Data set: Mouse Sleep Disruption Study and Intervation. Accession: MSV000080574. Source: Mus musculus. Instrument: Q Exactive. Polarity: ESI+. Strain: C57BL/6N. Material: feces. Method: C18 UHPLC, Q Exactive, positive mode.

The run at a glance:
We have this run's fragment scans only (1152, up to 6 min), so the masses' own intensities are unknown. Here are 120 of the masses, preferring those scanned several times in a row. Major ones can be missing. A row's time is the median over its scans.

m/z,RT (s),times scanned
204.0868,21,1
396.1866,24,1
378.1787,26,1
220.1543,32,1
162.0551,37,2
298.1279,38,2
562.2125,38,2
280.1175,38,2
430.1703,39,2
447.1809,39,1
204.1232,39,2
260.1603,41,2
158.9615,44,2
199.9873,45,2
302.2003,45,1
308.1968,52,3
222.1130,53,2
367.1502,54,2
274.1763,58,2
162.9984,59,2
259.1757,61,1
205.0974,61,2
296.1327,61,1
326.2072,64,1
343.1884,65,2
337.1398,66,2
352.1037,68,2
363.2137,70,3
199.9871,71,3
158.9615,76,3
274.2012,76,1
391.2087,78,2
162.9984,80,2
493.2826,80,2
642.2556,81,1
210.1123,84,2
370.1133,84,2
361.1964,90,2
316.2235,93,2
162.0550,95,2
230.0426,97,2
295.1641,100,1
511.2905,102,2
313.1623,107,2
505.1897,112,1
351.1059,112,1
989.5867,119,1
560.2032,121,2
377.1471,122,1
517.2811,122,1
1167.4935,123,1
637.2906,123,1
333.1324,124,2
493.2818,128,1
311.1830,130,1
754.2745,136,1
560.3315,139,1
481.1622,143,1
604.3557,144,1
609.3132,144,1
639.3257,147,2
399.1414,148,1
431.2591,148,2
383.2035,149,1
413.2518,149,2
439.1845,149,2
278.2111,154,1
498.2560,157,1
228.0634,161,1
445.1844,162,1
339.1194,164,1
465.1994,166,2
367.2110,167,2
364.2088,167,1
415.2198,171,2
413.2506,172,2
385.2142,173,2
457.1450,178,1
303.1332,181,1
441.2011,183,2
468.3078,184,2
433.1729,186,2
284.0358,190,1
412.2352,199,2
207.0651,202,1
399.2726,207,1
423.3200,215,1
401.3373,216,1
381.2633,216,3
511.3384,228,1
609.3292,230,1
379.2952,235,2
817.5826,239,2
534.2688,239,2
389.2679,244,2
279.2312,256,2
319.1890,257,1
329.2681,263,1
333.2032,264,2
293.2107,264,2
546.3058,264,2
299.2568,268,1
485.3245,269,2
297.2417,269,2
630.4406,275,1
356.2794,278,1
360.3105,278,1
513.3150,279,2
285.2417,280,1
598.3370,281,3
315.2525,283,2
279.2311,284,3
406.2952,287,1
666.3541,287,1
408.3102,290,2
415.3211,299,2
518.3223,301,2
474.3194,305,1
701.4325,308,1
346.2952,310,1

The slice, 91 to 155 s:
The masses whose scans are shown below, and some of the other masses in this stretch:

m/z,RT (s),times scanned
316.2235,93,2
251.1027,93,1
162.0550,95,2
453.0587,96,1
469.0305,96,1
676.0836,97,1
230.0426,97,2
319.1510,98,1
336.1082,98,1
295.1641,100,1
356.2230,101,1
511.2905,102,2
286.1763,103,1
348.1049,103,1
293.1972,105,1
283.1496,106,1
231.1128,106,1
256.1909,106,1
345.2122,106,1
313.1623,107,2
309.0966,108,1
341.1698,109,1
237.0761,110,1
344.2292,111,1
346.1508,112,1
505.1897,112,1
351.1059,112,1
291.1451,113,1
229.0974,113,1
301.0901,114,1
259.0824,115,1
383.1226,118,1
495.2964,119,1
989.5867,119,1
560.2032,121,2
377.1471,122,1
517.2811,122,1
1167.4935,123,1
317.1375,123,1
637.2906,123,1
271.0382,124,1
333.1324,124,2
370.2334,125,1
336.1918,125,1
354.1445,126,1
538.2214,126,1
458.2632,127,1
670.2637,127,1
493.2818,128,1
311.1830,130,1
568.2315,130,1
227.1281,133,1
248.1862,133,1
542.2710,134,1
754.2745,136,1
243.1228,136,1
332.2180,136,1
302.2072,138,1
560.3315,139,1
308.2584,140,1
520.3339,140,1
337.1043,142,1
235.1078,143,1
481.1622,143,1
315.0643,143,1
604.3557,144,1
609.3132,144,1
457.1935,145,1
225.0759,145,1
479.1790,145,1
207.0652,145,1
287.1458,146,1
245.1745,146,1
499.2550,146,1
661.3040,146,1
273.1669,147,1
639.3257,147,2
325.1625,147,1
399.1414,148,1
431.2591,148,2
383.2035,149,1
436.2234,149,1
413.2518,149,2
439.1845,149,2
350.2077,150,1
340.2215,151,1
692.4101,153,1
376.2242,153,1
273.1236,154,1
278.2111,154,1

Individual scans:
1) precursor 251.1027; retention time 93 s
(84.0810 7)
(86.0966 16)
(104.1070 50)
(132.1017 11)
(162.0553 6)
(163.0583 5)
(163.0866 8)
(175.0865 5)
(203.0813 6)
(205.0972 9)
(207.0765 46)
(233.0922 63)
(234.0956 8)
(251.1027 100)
Likely formula C12H14N2O4 ([M+H]+, ion C12H15N2O4+).
Assigned peaks: m/z 251.1027 precursor; m/z 233.0922 C12H13N2O3+ (loss of H2O); m/z 207.0765 C10H11N2O3+ (loss of C2H4O); m/z 205.0972 C11H13N2O2+ (loss of CH2O2); m/z 203.0813 C11H11N2O2+ (loss of CH4O2); m/z 175.0865 C10H11N2O+ (loss of C2H4O3); m/z 163.0866 C9H11N2O+ (loss of C3H4O3); m/z 162.0553 C9H8NO2+ (loss of C3H7NO2); m/z 84.0810 C5H10N+

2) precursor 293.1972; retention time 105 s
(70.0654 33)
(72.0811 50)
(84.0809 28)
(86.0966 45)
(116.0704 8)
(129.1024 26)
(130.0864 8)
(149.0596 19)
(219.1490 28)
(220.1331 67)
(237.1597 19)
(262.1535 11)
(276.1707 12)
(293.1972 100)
Ion C15H25N4O2+; neutral C15H24N4O2, RDBE 6; structure open.
Assigned peaks: m/z 293.1972 precursor; m/z 276.1707 C15H22N3O2+ (loss of NH3); m/z 262.1535 C14H20N3O2+ (loss of CH5N); m/z 237.1597 C13H21N2O2+ (loss of C2H4N2); m/z 220.1331 C13H18NO2+ (loss of C2H7N3); m/z 219.1490 C13H19N2O+ (loss of C2H6N2O); m/z 149.0596 C9H9O2+; m/z 130.0864 C6H12NO2+; m/z 129.1024 C6H13N2O+; m/z 116.0704 C5H10NO2+; m/z 86.0966 C5H12N+; m/z 84.0809 C5H10N+; m/z 72.0811 C4H10N+; m/z 70.0654 C4H8N+

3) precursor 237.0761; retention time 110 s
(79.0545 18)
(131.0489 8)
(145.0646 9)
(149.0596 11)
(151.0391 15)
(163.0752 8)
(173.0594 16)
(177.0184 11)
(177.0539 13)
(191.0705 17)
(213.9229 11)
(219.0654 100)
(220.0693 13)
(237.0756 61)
Likely formula C12H12O5 ([M+H]+, ion C12H13O5+).
Assigned peaks: m/z 237.0756 precursor; m/z 219.0654 C12H11O4+ (loss of H2O); m/z 191.0705 C11H11O3+ (loss of CH2O2); m/z 177.0539 C10H9O3+ (loss of C2H4O2); m/z 177.0184 C9H5O4+ (loss of C3H8O); m/z 173.0594 C11H9O2+ (loss of CH2O2 + H2O); m/z 163.0752 C10H11O2+ (loss of C2H2O3); m/z 151.0391 C8H7O3+ (loss of C4H6O2); m/z 149.0596 C9H9O2+ (loss of C3H4O3); m/z 145.0646 C10H9O+ (loss of C2H4O4); m/z 131.0489 C9H7O+; m/z 79.0545 C6H7+

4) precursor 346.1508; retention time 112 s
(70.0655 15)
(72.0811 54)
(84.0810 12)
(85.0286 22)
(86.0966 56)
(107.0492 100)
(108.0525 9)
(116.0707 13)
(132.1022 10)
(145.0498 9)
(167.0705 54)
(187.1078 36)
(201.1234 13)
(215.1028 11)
The ion is C15H24NO8+.
Assigned peaks: m/z 167.0705 C9H11O3+; m/z 145.0498 C6H9O4+; m/z 107.0492 C7H7O+; m/z 85.0286 C4H5O2+

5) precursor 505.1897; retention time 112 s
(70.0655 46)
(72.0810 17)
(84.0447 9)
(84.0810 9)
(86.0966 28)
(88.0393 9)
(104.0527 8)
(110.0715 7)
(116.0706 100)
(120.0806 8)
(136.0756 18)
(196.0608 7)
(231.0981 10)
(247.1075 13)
The ion is C23H29N4O9+. Likely class: Polypeptides.
Assigned peaks: m/z 247.1075 C13H15N2O3+; m/z 231.0981 C9H15N2O5+; m/z 196.0608 C9H10NO4+; m/z 136.0756 C8H10NO+; m/z 120.0806 C8H10N+; m/z 116.0706 C5H10NO2+; m/z 110.0715 C5H8N3+; m/z 88.0393 C3H6NO2+; m/z 86.0966 C5H12N+; m/z 84.0810 C5H10N+; m/z 84.0447 C4H6NO+; m/z 72.0810 C4H10N+; m/z 70.0655 C4H8N+

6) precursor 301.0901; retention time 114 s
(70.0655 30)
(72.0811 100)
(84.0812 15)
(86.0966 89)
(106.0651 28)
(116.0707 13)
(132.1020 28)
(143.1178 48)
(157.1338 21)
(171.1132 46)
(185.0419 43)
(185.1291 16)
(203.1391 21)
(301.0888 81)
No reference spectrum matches. No formula scored well. Fragments with one fitting formula: 116.0707 C5H10NO2+, 106.0651 C7H8N+, 86.0966 C5H12N+, 84.0812 C5H10N+, 72.0811 C4H10N+, 70.0655 C4H8N+. Often a marker: 86.0966 (leucine or isoleucine immonium), 84.0812 (lysine or pipecolate immonium), 70.0655 (proline immonium); isomers are possible.

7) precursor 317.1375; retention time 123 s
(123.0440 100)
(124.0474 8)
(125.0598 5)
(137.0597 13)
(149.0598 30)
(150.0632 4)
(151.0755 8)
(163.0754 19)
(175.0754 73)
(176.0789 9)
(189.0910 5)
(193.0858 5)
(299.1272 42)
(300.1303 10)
The ion is C18H21O5+.
Assigned peaks: m/z 299.1272 C18H19O4+ (loss of H2O); m/z 193.0858 C11H13O3+; m/z 189.0910 C12H13O2+; m/z 175.0754 C11H11O2+; m/z 163.0754 C10H11O2+; m/z 151.0755 C9H11O2+; m/z 149.0598 C9H9O2+; m/z 137.0597 C8H9O2+; m/z 125.0598 C7H9O2+; m/z 123.0440 C7H7O2+

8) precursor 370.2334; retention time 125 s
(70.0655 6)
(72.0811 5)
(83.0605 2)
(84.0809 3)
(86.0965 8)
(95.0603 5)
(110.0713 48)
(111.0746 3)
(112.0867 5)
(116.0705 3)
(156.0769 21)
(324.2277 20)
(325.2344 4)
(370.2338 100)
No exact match. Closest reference: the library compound, CCCCCCCCCCCC(=O)NC(Cc1c[nH]cn1)C(=O)O ([M+H]+ 338.2438), shifted by +31.9898 (+O2). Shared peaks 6, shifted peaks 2. So [M+H]+ of C18H31N3O5. The formula is firmer than the structure.
Assigned peaks: m/z 370.2338 precursor; m/z 324.2277 C17H30N3O3+ (loss of CH2O2); m/z 156.0769 C6H10N3O2+; m/z 112.0867 C5H10N3+; m/z 110.0713 C5H8N3+; m/z 95.0603 C5H7N2+; m/z 83.0605 C4H7N2+

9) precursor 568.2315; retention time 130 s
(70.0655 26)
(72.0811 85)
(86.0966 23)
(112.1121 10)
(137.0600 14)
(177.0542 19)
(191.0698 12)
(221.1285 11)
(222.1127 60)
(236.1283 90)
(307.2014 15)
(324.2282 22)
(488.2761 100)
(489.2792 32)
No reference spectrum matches. No formula scored well. Mass differences fit SO3 to 488.2761. Fragments with one fitting formula: 112.1121 C7H14N+, 86.0966 C5H12N+, 72.0811 C4H10N+, 70.0655 C4H8N+. Often a marker: 86.0966 (leucine or isoleucine immonium), 70.0655 (proline immonium); isomers are possible.

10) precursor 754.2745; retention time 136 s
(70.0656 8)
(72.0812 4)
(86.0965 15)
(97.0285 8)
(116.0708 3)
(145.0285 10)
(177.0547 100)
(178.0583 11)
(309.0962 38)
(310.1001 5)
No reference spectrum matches. No formula scored well. Fragments with one fitting formula: 86.0965 C5H12N+, 70.0656 C4H8N+.

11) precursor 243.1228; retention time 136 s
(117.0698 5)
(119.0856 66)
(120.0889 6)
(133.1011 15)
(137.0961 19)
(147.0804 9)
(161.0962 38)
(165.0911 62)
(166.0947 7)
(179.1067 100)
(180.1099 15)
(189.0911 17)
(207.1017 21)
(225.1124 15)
Likely formula C12H18O5 ([M+H]+, ion C12H19O5+).
Assigned peaks: m/z 225.1124 C12H17O4+ (loss of H2O); m/z 207.1017 C12H15O3+ (loss of 2 H2O); m/z 189.0911 C12H13O2+ (loss of 3 H2O); m/z 179.1067 C11H15O2+ (loss of CH2O2 + H2O); m/z 165.0911 C10H13O2+ (loss of C2H6O3); m/z 161.0962 C11H13O+; m/z 147.0804 C10H11O+; m/z 137.0961 C9H13O+; m/z 133.1011 C10H13+; m/z 119.0856 C9H11+; m/z 117.0698 C9H9+

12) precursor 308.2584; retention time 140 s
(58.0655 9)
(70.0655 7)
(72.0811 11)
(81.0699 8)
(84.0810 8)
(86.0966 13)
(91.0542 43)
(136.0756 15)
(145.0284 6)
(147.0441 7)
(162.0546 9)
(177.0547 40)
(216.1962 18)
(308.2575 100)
The ion is C19H34NO2+.
Ranked candidates for C19H34NO2 [M]+: C[N+](C)(CCCCCCCCC(O)CO)Cc1ccccc1 (in silico) (15%); C[N+](C)(Cc1ccccc1)CC(O)CCCCCCCCO (in silico) (3%); not listed (82%)
Assigned peaks: m/z 308.2575 precursor; m/z 216.1962 C12H26NO2+ (loss of C7H8); m/z 136.0756 C8H10NO+; m/z 91.0542 C7H7+; m/z 86.0966 C5H12N+; m/z 84.0810 C5H10N+; m/z 81.0699 C6H9+; m/z 72.0811 C4H10N+; m/z 70.0655 C4H8N+; m/z 58.0655 C3H8N+

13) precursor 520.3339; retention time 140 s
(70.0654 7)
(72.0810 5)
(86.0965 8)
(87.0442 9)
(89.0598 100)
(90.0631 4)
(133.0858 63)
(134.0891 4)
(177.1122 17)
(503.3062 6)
The ion is C22H50NO12+. Likely class: Organooxygen compounds.
Assigned peaks: m/z 503.3062 C22H47O12+ (loss of NH3); m/z 177.1122 C8H17O4+; m/z 133.0858 C6H13O3+; m/z 89.0598 C4H9O2+; m/z 87.0442 C4H7O2+

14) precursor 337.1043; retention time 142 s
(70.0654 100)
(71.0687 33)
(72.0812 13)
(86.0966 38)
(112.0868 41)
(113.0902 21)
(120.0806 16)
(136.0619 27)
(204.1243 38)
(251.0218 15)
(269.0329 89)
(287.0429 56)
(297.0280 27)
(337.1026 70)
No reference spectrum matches. No formula scored well. Fragments with one fitting formula: 120.0806 C8H10N+, 86.0966 C5H12N+, 72.0812 C4H10N+, 70.0654 C4H8N+. Often a marker: 120.0806 (phenylalanine immonium), 86.0966 (leucine or isoleucine immonium), 70.0654 (proline immonium); isomers are possible.

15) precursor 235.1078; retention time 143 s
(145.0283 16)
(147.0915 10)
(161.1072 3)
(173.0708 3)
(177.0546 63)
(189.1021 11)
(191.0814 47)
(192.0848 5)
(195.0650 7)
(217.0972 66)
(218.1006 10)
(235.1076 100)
Tentatively 4-(2-hydroxyethyl)-6,7-dimethyl-1H-quinoxaline-2,3-dione, Cc1cc2[nH]c(=O)c(=O)n(CCO)c2cc1C (C12H14N2O3, [M+H]+).
Ranked candidates for C12H14N2O3 [M+H]+: 4-(2-hydroxyethyl)-6,7-dimethyl-1H-quinoxaline-2,3-dione, Cc1cc2[nH]c(=O)c(=O)n(CCO)c2cc1C (60%); 6-methyl-4-morpholin-4-yl-1H-furo[3,4-c]pyridin-3-one, Cc1cc2c(c(N3CCOCC3)n1)C(=O)OC2 (6%); not listed (34%)
Assigned peaks: m/z 235.1076 precursor; m/z 217.0972 C12H13N2O2+ (loss of H2O); m/z 191.0814 C10H11N2O2+ (loss of C2H4O); m/z 189.1021 C11H13N2O+ (loss of CH2O2); m/z 177.0546 C10H9O3+ (loss of C2H6N2); m/z 173.0708 C10H9N2O+ (loss of C2H6O2); m/z 161.1072 C10H13N2+ (loss of C2H2O3); m/z 147.0915 C9H11N2+ (loss of C3H4O3); m/z 145.0283 C9H5O2+ (loss of C3H10N2O)

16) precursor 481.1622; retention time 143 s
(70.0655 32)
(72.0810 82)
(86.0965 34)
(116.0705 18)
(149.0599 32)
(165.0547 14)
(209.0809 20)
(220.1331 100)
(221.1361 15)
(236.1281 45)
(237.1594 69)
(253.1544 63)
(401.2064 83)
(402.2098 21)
Likely formula C22H28N2O8S ([M+H]+, ion C22H29N2O8S+).
Assigned peaks: m/z 401.2064 C22H29N2O5+ (loss of SO3); m/z 253.1544 C13H21N2O3+; m/z 237.1594 C13H21N2O2+; m/z 236.1281 C13H18NO3+; m/z 220.1331 C13H18NO2+; m/z 209.0809 C11H13O4+; m/z 165.0547 C9H9O3+; m/z 149.0599 C9H9O2+; m/z 116.0705 C5H10NO2+; m/z 86.0965 C5H12N+; m/z 72.0810 C4H10N+; m/z 70.0655 C4H8N+

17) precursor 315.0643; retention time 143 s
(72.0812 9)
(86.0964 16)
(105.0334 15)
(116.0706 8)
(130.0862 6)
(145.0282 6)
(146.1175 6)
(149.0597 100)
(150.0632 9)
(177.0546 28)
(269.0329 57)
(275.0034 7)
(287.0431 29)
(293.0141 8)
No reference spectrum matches. No formula scored well. Fragments with one fitting formula: 116.0706 C5H10NO2+, 86.0964 C5H12N+, 72.0812 C4H10N+. Often a marker: 86.0964 (leucine or isoleucine immonium); isomers are possible.

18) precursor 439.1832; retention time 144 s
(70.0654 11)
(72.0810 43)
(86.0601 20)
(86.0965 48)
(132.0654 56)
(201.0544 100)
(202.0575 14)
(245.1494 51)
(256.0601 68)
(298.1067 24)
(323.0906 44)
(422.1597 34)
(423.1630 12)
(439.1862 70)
Likely formula C24H26N2O6 ([M+H]+, ion C24H27N2O6+).
Assigned peaks: m/z 439.1862 precursor; m/z 422.1597 C24H24NO6+ (loss of NH3); m/z 323.0906 C19H15O5+; m/z 298.1067 C17H16NO4+; m/z 256.0601 C14H10NO4+; m/z 201.0544 C12H9O3+; m/z 132.0654 C5H10NO3+; m/z 86.0965 C5H12N+; m/z 86.0601 C4H8NO+; m/z 72.0810 C4H10N+; m/z 70.0654 C4H8N+

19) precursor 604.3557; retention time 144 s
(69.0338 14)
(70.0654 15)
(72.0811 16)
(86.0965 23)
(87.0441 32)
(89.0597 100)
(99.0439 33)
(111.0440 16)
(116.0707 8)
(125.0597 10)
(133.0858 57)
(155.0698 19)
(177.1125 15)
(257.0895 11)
Ion formula probably C26H54NO14+.
Assigned peaks: m/z 177.1125 C8H17O4+; m/z 155.0698 C8H11O3+; m/z 133.0858 C6H13O3+; m/z 125.0597 C7H9O2+; m/z 111.0440 C6H7O2+; m/z 99.0439 C5H7O2+; m/z 89.0597 C4H9O2+; m/z 87.0441 C4H7O2+; m/z 69.0338 C4H5O+

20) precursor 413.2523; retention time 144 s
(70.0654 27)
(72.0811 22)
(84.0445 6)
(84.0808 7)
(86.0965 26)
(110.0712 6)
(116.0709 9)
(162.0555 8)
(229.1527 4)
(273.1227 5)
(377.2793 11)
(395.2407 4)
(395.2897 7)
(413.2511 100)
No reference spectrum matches. No formula scored well. Mass differences fit H2O to 395.2407. Fragments with one fitting formula: 116.0709 C5H10NO2+, 86.0965 C5H12N+, 84.0808 C5H10N+, 84.0445 C4H6NO+, 72.0811 C4H10N+, 70.0654 C4H8N+. Often a marker: 86.0965 (leucine or isoleucine immonium), 84.0808 (lysine or pipecolate immonium), 84.0445 (glutamate or glutamine fragment); isomers are possible.

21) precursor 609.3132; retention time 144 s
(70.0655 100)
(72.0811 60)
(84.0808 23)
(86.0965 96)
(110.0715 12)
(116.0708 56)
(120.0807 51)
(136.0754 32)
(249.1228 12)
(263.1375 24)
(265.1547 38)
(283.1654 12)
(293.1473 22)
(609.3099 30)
Ion formula probably C29H45N4O10+. This scan alone may not settle the call.
Assigned peaks: m/z 609.3099 precursor; m/z 283.1654 C14H23N2O4+; m/z 265.1547 C14H21N2O3+; m/z 263.1375 C14H19N2O3+; m/z 249.1228 C13H17N2O3+; m/z 136.0754 C8H10NO+; m/z 120.0807 C8H10N+; m/z 116.0708 C5H10NO2+; m/z 110.0715 C5H8N3+; m/z 86.0965 C5H12N+; m/z 84.0808 C5H10N+; m/z 72.0811 C4H10N+; m/z 70.0655 C4H8N+

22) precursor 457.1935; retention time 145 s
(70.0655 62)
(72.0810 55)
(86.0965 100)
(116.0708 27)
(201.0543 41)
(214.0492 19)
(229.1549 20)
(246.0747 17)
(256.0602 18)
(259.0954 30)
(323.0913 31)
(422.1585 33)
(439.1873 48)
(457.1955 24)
The ion is C22H30N2NaO7+. This ion alone may not settle the call.
Assigned peaks: m/z 457.1955 precursor; m/z 439.1873 C22H28N2NaO6+ (loss of H2O); m/z 256.0602 C14H10NO4+; m/z 214.0492 C12H8NO3+; m/z 201.0543 C12H9O3+; m/z 116.0708 C5H10NO2+; m/z 86.0965 C5H12N+; m/z 72.0810 C4H10N+; m/z 70.0655 C4H8N+

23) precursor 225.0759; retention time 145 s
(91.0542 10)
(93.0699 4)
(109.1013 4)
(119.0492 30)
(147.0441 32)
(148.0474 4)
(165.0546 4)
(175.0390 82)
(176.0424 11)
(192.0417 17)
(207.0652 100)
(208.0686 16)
Sinapic acid, C11H12O5, [M+H]+, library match (level 2). SMILES COc1cc(C=CC(=O)O)cc(OC)c1O. Class: Cinnamic acids and derivatives.
Assigned peaks: m/z 207.0652 C11H11O4+ (loss of H2O); m/z 175.0390 C10H7O3+; m/z 165.0546 C9H9O3+ (loss of C2H4O2); m/z 147.0441 C9H7O2+ coumaroyl acylium; m/z 119.0492 C8H7O+; m/z 93.0699 C7H9+; m/z 91.0542 C7H7+ benzyl/tropylium

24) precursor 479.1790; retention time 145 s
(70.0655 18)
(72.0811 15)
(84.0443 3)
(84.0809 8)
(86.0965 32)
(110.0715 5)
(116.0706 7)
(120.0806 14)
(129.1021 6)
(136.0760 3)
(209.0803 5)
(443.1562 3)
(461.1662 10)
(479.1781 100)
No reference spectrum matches. Ranked ion formulas (unconfirmed): C24H28N2NaO7+, score 0.10. Mass differences fit H2O to 461.1662. Fragments with one fitting formula: 120.0806 C8H10N+, 116.0706 C5H10NO2+, 86.0965 C5H12N+, 84.0809 C5H10N+, 84.0443 C4H6NO+, 72.0811 C4H10N+, 70.0655 C4H8N+. Often a marker: 120.0806 (phenylalanine immonium), 86.0965 (leucine or isoleucine immonium), 84.0809 (lysine or pipecolate immonium); isomers are possible.

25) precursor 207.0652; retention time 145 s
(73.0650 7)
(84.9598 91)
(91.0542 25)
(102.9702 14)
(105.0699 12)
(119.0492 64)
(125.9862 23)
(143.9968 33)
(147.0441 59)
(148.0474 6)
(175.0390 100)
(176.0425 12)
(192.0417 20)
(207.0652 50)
Elutes with scan 23, and the two masses fit one molecule, C11H12O5, as [M+H]+ there and [M+H-H2O]+ here. Tentatively Sinapic acid, COc1cc(C=CC(=O)O)cc(OC)c1O (C11H12O5, [M+H-H2O]+).
Ranked candidates for C11H12O5 [M+H-H2O]+: Sinapic acid, COc1cc(C=CC(=O)O)cc(OC)c1O (66%); not listed (34%)
Assigned peaks: m/z 207.0652 precursor; m/z 175.0390 C10H7O3+ (loss of CH4O); m/z 147.0441 C9H7O2+ (loss of C2H4O2); m/z 119.0492 C8H7O+ (loss of C3H4O3); m/z 105.0699 C8H9+; m/z 91.0542 C7H7+

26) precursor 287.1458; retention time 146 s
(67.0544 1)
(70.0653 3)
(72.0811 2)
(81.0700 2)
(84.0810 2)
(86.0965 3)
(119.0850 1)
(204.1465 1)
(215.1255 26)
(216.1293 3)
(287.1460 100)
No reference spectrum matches. No formula scored well. Fragments with one fitting formula: 86.0965 C5H12N+, 84.0810 C5H10N+, 81.0700 C6H9+, 72.0811 C4H10N+, 70.0653 C4H8N+.

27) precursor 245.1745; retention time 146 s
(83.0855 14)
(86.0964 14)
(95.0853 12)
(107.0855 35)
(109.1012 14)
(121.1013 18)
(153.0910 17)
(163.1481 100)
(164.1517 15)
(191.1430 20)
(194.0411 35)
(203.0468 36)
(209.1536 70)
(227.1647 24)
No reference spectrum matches. No formula scored well. Mass differences fit H2O to 227.1647, 2 H2O to 209.1536, 3 H2O to 191.1430. Fragments with one fitting formula: 109.1012 C8H13+, 95.0853 C7H11+, 86.0964 C5H12N+, 83.0855 C6H11+.

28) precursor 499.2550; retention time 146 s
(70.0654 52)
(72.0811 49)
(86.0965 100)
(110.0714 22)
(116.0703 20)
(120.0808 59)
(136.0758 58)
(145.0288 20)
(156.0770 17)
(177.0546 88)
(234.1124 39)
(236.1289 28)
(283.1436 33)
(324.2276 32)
Likely formula C26H34N4O6 ([M+H]+, ion C26H35N4O6+). Likely class: Polypeptides. This scan alone may not settle the call.
Ranked candidates for C26H34N4O6 [M+H]+: CCC(C)C(NC(=O)C(Cc1ccccc1)NC(=O)C(N)Cc1ccc(O)cc1)C(=O)NCC(=O)O (in silico) (13%); not listed (87%)
Assigned peaks: m/z 324.2276 C17H30N3O3+; m/z 283.1436 C17H19N2O2+; m/z 236.1289 C13H18NO3+; m/z 234.1124 C13H16NO3+; m/z 177.0546 C10H9O3+; m/z 156.0770 C6H10N3O2+; m/z 145.0288 C9H5O2+; m/z 136.0758 C8H10NO+; m/z 120.0808 C8H10N+; m/z 116.0703 C5H10NO2+; m/z 110.0714 C5H8N3+; m/z 86.0965 C5H12N+; m/z 72.0811 C4H10N+; m/z 70.0654 C4H8N+

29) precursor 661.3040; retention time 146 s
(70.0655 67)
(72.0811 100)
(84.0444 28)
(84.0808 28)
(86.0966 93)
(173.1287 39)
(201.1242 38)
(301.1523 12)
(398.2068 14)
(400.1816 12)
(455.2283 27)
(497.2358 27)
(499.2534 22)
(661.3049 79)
Likely formula C30H46N4O11 ([M+Na]+, ion C30H46N4NaO11+). This scan alone may not settle the call.
Ranked candidates for C30H46N4O11 [M+Na]+: CC(C)CC(NC(=O)C(NCC(=O)C(O)C(O)C(O)CO)C(C)O)C(=O)NC(Cc1ccccc1)C(=O)N1CCCC1C(=O)O (in silico) (8%); CC(C)CC(NC(=O)C1CCCN1C(=O)C(NCC(=O)C(O)C(O)C(O)CO)C(C)O)C(=O)NC(Cc1ccccc1)C(=O)O (in silico) (6%); not listed (86%)
Assigned peaks: m/z 661.3049 precursor; m/z 86.0966 C5H12N+; m/z 84.0808 C5H10N+; m/z 84.0444 C4H6NO+; m/z 72.0811 C4H10N+; m/z 70.0655 C4H8N+

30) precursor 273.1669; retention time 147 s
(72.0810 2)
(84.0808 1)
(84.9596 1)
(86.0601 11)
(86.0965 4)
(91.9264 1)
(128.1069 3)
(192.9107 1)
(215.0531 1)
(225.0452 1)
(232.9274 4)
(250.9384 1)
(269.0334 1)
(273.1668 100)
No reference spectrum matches. No formula scored well. Fragments with one fitting formula: 86.0965 C5H12N+, 86.0601 C4H8NO+, 84.0808 C5H10N+, 72.0810 C4H10N+. Often a marker: 86.0965 (leucine or isoleucine immonium); isomers are possible.

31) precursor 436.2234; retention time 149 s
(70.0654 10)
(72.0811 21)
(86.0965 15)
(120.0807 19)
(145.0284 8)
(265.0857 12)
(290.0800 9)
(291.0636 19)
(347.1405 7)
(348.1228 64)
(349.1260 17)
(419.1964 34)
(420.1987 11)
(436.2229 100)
Likely formula C25H29N3O4 ([M+H]+, ion C25H30N3O4+).
Ranked candidates for C25H29N3O4 [M+H]+: Cadabicine, O=C1C=Cc2ccc(O)c(c2)Oc2ccc(cc2)C=CC(=O)NCCCNCCCCN1 (22%); O=C1C=Cc2ccc(cc2)Oc2cc(ccc2O)C=CC(=O)NCCCNCCCCN1 (in silico) (6%); not listed (72%)
Assigned peaks: m/z 436.2229 precursor; m/z 419.1964 C25H27N2O4+ (loss of NH3); m/z 348.1228 C21H18NO4+ (loss of C4H12N2); m/z 347.1405 C21H19N2O3+ (loss of C4H11NO); m/z 290.0800 C18H12NO3+; m/z 265.0857 C17H13O3+; m/z 145.0284 C9H5O2+; m/z 120.0807 C8H10N+; m/z 86.0965 C5H12N+; m/z 72.0811 C4H10N+; m/z 70.0654 C4H8N+

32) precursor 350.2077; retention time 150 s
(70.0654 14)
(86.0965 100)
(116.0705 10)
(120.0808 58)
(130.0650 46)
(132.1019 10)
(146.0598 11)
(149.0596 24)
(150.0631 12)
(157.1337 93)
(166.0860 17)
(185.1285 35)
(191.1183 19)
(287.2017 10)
Likely formula C18H27N3O4 ([M+H]+, ion C18H28N3O4+).
Assigned peaks: m/z 191.1183 C11H15N2O+; m/z 185.1285 C9H17N2O2+; m/z 166.0860 C9H12NO2+; m/z 157.1337 C8H17N2O+; m/z 149.0596 C9H9O2+; m/z 146.0598 C9H8NO+; m/z 132.1019 C6H14NO2+; m/z 130.0650 C9H8N+; m/z 120.0808 C8H10N+; m/z 116.0705 C5H10NO2+; m/z 86.0965 C5H12N+; m/z 70.0654 C4H8N+

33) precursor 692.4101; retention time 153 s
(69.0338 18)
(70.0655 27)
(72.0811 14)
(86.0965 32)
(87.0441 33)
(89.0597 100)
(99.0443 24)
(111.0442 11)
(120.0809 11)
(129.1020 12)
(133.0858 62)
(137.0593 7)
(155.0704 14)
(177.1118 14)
The ion is C30H62NO16+.
Assigned peaks: m/z 177.1118 C8H17O4+; m/z 155.0704 C8H11O3+; m/z 137.0593 C8H9O2+; m/z 133.0858 C6H13O3+; m/z 111.0442 C6H7O2+; m/z 99.0443 C5H7O2+; m/z 89.0597 C4H9O2+; m/z 87.0441 C4H7O2+; m/z 69.0338 C4H5O+

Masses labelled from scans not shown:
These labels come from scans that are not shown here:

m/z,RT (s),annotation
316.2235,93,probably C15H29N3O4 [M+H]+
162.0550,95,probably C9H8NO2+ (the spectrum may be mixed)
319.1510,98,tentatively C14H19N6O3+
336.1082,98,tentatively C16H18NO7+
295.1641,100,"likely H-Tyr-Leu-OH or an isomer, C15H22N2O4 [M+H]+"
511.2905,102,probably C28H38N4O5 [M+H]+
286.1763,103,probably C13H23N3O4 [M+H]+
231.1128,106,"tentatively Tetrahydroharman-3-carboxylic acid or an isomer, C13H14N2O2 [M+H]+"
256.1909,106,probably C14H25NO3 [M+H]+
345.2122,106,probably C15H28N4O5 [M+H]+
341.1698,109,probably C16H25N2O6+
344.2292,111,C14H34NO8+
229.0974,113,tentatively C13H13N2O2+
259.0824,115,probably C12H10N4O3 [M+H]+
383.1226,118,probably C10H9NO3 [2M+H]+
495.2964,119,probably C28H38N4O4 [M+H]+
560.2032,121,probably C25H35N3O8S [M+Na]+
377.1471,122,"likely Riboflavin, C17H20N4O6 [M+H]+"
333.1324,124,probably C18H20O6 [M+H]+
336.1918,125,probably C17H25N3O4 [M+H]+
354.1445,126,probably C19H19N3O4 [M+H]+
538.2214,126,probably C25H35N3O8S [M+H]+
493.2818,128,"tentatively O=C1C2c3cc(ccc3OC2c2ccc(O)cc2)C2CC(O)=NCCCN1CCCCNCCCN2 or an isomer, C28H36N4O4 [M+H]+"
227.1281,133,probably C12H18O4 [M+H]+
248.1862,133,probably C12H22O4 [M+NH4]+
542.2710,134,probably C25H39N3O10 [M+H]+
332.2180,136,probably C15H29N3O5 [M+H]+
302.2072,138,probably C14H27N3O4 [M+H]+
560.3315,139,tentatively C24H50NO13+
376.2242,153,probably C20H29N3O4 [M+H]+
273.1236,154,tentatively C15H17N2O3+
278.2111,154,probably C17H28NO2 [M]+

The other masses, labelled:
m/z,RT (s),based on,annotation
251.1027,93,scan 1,probably C12H14N2O4 [M+H]+
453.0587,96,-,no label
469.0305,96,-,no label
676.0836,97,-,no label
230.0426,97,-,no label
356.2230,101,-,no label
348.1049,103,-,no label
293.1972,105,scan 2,C15H25N4O2+
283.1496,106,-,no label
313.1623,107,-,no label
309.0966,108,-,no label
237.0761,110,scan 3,probably C12H12O5 [M+H]+
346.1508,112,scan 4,C15H24NO8+
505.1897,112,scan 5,C23H29N4O9+
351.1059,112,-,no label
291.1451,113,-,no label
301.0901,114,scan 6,no label
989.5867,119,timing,probably [2M+H]+ of the molecule that gives 495.2964 (C28H38N4O4)
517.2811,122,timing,probably [M+Na]+ of the molecule that gives 495.2964 (C28H38N4O4)
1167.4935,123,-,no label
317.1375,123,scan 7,C18H21O5+
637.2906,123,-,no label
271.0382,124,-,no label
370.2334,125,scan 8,probably C18H31N3O5 [M+H]+
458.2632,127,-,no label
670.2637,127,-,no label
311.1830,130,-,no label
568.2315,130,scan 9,no label
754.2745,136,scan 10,no label
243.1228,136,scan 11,probably C12H18O5 [M+H]+
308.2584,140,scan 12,C19H34NO2+
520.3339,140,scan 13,C22H50NO12+
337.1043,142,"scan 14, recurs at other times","no label (perhaps background, or a peak's tail)"
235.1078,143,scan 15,"tentatively 4-(2-hydroxyethyl)-6,7-dimethyl-1H-quinoxaline-2,3-dione, C12H14N2O3 [M+H]+"
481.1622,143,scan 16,probably C22H28N2O8S [M+H]+
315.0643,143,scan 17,no label
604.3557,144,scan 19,tentatively C26H54NO14+
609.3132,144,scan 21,tentatively C29H45N4O10+
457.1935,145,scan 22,probably C22H30N2NaO7+
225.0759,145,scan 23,"putatively Sinapic acid, C11H12O5 [M+H]+"
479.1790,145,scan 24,no label
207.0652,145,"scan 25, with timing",probably [M+H-H2O]+ of the molecule that gives 225.0759 (putatively Sinapic acid)
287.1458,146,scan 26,no label
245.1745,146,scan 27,no label
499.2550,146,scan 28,probably C26H34N4O6 [M+H]+
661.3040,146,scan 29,probably C30H46N4O11 [M+Na]+
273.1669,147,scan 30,no label
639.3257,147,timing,probably [M+H]+ of the molecule that gives 661.3040 (C30H46N4O11)
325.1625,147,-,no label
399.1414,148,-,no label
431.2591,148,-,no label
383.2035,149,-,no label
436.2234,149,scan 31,probably C25H29N3O4 [M+H]+
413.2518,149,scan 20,no label
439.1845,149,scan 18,probably C24H26N2O6 [M+H]+
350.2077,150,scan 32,probably C18H27N3O4 [M+H]+
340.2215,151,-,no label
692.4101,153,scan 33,C30H62NO16+

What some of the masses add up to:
- At 119 s, 3 masses probably come from one molecule, C28H38N4O4: 495.2964 [M+H]+, 517.2811 [M+Na]+ and 989.5867 [2M+H]+.
- At 145 s, 2 masses probably come from one molecule, putatively Sinapic acid (C11H12O5): 225.0759 [M+H]+ and 207.0652 [M+H-H2O]+.
- At 146 s, 2 masses probably come from one molecule, C30H46N4O11: 661.3040 [M+Na]+ and 639.3257 [M+H]+.